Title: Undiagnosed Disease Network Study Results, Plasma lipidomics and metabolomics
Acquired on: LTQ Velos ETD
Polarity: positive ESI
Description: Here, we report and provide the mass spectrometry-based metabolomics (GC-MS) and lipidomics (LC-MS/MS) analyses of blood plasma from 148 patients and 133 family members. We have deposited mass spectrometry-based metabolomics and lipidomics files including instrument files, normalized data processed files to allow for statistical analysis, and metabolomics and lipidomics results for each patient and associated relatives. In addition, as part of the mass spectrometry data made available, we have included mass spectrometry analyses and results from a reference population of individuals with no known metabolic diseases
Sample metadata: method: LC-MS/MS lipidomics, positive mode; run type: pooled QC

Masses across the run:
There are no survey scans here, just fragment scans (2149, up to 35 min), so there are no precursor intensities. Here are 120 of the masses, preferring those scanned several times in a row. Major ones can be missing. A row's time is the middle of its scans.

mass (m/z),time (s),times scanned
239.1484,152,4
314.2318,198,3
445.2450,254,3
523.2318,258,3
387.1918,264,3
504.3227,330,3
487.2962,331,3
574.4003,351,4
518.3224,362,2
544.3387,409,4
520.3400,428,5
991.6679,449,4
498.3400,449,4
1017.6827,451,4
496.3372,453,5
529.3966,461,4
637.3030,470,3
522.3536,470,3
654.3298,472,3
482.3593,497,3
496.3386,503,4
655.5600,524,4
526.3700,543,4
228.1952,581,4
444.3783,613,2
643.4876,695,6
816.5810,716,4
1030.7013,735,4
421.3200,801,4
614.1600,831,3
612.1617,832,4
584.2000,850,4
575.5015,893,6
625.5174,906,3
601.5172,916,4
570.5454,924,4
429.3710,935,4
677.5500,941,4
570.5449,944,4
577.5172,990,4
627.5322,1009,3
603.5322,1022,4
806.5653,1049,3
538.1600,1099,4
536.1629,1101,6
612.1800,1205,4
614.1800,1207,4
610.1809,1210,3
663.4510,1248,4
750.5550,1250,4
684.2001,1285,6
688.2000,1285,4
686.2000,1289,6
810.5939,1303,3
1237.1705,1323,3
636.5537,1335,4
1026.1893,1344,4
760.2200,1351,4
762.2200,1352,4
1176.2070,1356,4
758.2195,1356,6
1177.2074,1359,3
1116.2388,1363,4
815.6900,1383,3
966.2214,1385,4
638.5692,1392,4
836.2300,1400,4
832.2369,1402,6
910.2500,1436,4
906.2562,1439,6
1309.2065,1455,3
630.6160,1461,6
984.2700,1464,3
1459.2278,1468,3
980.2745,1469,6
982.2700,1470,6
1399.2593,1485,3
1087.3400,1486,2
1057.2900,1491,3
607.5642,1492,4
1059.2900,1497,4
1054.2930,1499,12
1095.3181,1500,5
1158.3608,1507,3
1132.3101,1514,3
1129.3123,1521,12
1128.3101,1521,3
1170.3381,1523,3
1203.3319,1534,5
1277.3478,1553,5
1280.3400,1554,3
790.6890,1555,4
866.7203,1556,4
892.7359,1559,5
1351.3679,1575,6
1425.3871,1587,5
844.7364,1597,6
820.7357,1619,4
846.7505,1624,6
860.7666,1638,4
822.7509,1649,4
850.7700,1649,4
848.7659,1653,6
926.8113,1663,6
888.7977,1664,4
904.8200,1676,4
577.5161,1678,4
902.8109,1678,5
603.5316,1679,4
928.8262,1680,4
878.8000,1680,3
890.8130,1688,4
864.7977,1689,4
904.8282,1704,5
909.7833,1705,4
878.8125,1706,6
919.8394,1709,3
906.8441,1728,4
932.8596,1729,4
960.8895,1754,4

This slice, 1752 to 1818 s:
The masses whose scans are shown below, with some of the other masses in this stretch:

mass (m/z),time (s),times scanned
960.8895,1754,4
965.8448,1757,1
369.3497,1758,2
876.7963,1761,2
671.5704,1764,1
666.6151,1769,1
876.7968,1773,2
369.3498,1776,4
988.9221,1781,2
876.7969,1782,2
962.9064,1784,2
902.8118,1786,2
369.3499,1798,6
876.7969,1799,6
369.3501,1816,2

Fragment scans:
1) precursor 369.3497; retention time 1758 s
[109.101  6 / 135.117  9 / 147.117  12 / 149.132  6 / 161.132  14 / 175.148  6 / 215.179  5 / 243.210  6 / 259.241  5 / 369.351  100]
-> Ion formula C27H45+; adduct and structure open. Likely class: Steroids and steroid derivatives.
Fragment ions: 109.101: C8H13+ | 135.117: C10H15+ | 147.117: C11H15+ | 149.132: C11H17+ | 161.132: C12H17+ | 175.148: C13H19+ | 215.179: C16H23+ | 243.210: C18H27+ | 259.241: C19H31+ | 369.351: C27H45+ precursor

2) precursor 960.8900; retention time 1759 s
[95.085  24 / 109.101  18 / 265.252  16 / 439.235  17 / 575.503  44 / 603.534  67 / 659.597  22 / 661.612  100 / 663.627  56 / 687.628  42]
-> Level 3: TG 58:2 | C61H114O6 | [M+NH4]+.
Fragment ions: 95.085: C7H11+ | 109.101: C8H13+ | 265.252: C18H33O+ | 575.503: C37H67O4+ | 603.534: C39H71O4+ | 659.597: C43H79O4+ | 661.612: C43H81O4+ | 663.627: C43H83O4+ | 687.628: C45H83O4+

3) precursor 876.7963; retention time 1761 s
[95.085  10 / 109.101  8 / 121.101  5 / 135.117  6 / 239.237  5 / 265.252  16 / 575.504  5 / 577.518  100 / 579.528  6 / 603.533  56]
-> [M+NH4]+ of TG 52:2, C55H102O6 (rule-based lipid annotation).
Fragment ions: 95.085: C7H11+ | 109.101: C8H13+ | 121.101: C9H13+ | 135.117: C10H15+ | 239.237: C16H31O+ | 265.252: C18H33O+ | 575.504: C37H67O4+ | 577.518: C37H69O4+ | 603.533: C39H71O4+

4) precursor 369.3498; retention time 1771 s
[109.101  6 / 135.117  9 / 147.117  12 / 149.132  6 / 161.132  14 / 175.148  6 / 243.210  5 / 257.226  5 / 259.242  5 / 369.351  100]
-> Ion formula C27H45+; adduct and structure open. Likely class: Steroids and steroid derivatives.
Fragment ions: 109.101: C8H13+ | 135.117: C10H15+ | 147.117: C11H15+ | 149.132: C11H17+ | 161.132: C12H17+ | 175.148: C13H19+ | 243.210: C18H27+ | 257.226: C19H29+ | 259.242: C19H31+ | 369.351: C27H45+ precursor

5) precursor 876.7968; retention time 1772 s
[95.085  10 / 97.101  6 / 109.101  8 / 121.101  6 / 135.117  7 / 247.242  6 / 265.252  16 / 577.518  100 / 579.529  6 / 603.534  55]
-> [M+NH4]+ of TG 52:2, C55H102O6 (rule-based lipid annotation).
Fragment ions: 95.085: C7H11+ | 97.101: C7H13+ | 109.101: C8H13+ | 121.101: C9H13+ | 135.117: C10H15+ | 247.242: C18H31+ | 265.252: C18H33O+ | 577.518: C37H69O4+ | 603.534: C39H71O4+

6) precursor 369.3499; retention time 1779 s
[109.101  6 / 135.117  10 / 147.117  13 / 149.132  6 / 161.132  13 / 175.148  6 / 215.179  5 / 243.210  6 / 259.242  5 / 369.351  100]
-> Ion formula C27H45+; adduct and structure open. Likely class: Steroids and steroid derivatives.
Fragment ions: 109.101: C8H13+ | 135.117: C10H15+ | 147.117: C11H15+ | 149.132: C11H17+ | 161.132: C12H17+ | 175.148: C13H19+ | 215.179: C16H23+ | 243.210: C18H27+ | 259.242: C19H31+ | 369.351: C27H45+ precursor

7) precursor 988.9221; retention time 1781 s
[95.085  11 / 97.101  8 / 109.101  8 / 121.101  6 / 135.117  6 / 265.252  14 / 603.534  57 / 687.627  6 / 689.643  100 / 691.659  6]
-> Lipid: TG 60:2 (C63H118O6, [M+NH4]+).
Fragment ions: 95.085: C7H11+ | 97.101: C7H13+ | 109.101: C8H13+ | 121.101: C9H13+ | 135.117: C10H15+ | 265.252: C18H33O+ | 603.534: C39H71O4+ | 687.627: C45H83O4+ | 689.643: C45H85O4+ | 691.659: C45H87O4+

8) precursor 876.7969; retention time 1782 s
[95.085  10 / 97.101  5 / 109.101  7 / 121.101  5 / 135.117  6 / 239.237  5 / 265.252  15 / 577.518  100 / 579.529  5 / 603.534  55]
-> Lipid: TG 52:2 (C55H102O6, [M+NH4]+).
Fragment ions: 95.085: C7H11+ | 97.101: C7H13+ | 109.101: C8H13+ | 121.101: C9H13+ | 135.117: C10H15+ | 239.237: C16H31O+ | 265.252: C18H33O+ | 577.518: C37H69O4+ | 603.534: C39H71O4+

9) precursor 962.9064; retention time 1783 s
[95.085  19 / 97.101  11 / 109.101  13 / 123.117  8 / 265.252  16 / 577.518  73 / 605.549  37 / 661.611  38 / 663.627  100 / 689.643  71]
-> [M+NH4]+ of TG 58:1, C61H116O6 (rule-based lipid annotation).
Fragment ions: 95.085: C7H11+ | 97.101: C7H13+ | 109.101: C8H13+ | 123.117: C9H15+ | 265.252: C18H33O+ | 577.518: C37H69O4+ | 605.549: C39H73O4+ | 661.611: C43H81O4+ | 663.627: C43H83O4+ | 689.643: C45H85O4+

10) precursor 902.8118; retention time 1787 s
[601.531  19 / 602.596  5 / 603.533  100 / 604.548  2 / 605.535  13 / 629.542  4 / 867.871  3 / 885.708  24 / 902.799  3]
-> [M+NH4]+ of TG 54:3, C57H104O6 (rule-based lipid annotation).
Fragment ions: 603.533: C39H71O4+

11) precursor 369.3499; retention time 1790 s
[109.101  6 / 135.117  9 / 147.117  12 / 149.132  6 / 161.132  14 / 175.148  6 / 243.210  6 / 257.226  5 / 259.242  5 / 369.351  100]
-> Ion formula C27H45+; adduct and structure open. Likely class: Steroids and steroid derivatives.
Fragment ions: 109.101: C8H13+ | 135.117: C10H15+ | 147.117: C11H15+ | 149.132: C11H17+ | 161.132: C12H17+ | 175.148: C13H19+ | 243.210: C18H27+ | 257.226: C19H29+ | 259.242: C19H31+ | 369.351: C27H45+ precursor

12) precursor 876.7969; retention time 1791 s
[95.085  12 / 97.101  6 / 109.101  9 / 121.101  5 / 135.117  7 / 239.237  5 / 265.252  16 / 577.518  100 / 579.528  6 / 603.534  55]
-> triacylglycerol; TG 52:2; C55H102O6; [M+NH4]+.
Fragment ions: 95.085: C7H11+ | 97.101: C7H13+ | 109.101: C8H13+ | 121.101: C9H13+ | 135.117: C10H15+ | 239.237: C16H31O+ | 265.252: C18H33O+ | 577.518: C37H69O4+ | 603.534: C39H71O4+

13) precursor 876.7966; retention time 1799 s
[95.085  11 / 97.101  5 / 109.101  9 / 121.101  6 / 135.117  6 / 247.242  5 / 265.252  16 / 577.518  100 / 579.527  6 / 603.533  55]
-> Lipid: TG 52:2 (C55H102O6, [M+NH4]+).
Fragment ions: 95.085: C7H11+ | 97.101: C7H13+ | 109.101: C8H13+ | 121.101: C9H13+ | 135.117: C10H15+ | 247.242: C18H31+ | 265.252: C18H33O+ | 577.518: C37H69O4+ | 603.533: C39H71O4+

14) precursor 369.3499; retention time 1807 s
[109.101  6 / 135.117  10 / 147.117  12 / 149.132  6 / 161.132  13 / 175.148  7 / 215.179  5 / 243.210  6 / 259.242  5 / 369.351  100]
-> Ion formula C27H45+; adduct and structure open. Likely class: Steroids and steroid derivatives.
Fragment ions: 109.101: C8H13+ | 135.117: C10H15+ | 147.117: C11H15+ | 149.132: C11H17+ | 161.132: C12H17+ | 175.148: C13H19+ | 215.179: C16H23+ | 243.210: C18H27+ | 259.242: C19H31+ | 369.351: C27H45+ precursor

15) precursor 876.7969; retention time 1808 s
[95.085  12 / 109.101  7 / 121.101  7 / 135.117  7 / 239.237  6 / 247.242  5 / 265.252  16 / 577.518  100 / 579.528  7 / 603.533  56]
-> triacylglycerol; TG 52:2; C55H102O6; [M+NH4]+. Only the total of carbons and double bonds is known.
Fragment ions: 95.085: C7H11+ | 109.101: C8H13+ | 121.101: C9H13+ | 135.117: C10H15+ | 239.237: C16H31O+ | 247.242: C18H31+ | 265.252: C18H33O+ | 577.518: C37H69O4+ | 603.533: C39H71O4+

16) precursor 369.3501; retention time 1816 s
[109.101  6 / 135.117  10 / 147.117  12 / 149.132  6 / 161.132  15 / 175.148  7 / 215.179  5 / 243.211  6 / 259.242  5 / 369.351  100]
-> Ion formula C27H45+; adduct and structure open. Likely class: Steroids and steroid derivatives.
Fragment ions: 109.101: C8H13+ | 135.117: C10H15+ | 147.117: C11H15+ | 149.132: C11H17+ | 161.132: C12H17+ | 175.148: C13H19+ | 215.179: C16H23+ | 243.211: C18H27+ | 259.242: C19H31+ | 369.351: C27H45+ precursor

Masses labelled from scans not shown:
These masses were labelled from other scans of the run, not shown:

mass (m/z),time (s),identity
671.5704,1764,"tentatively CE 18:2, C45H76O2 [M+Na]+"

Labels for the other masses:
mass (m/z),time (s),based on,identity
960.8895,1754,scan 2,"TG 58:2, C61H114O6 [M+NH4]+"
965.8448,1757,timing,probably [M+Na]+ of the molecule that gives 960.8895 (TG 58:2)
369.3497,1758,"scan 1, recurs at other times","C27H45+ (perhaps background, or a peak's tail)"
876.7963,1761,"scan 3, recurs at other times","TG 52:2, C55H102O6 [M+NH4]+ (perhaps background, or a peak's tail)"
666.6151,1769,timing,probably [M+NH4]+ of the molecule that gives 671.5704 (tentatively CE 18:2)
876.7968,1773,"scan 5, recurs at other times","TG 52:2, C55H102O6 [M+NH4]+ (perhaps background, or a peak's tail)"
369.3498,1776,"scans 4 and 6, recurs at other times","C27H45+ (perhaps background, or a peak's tail)"
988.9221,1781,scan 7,"TG 60:2, C63H118O6 [M+NH4]+"
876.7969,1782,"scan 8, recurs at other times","TG 52:2, C55H102O6 [M+NH4]+ (perhaps background, or a peak's tail)"
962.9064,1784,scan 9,"TG 58:1, C61H116O6 [M+NH4]+"
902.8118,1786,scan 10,"TG 54:3, C57H104O6 [M+NH4]+"
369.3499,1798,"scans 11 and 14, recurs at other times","C27H45+ (perhaps background, or a peak's tail)"
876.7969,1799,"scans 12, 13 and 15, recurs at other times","TG 52:2, C55H102O6 [M+NH4]+ (perhaps background, or a peak's tail)"
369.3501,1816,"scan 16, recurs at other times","C27H45+ (perhaps background, or a peak's tail)"

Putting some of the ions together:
- At 1754 s, 2 masses probably come from one molecule, TG 58:2 (C61H114O6): 960.8895 [M+NH4]+ and 965.8448 [M+Na]+.
- At 1764 s, 2 masses probably come from one molecule, tentatively CE 18:2 (C45H76O2): 671.5704 [M+Na]+ and 666.6151 [M+NH4]+.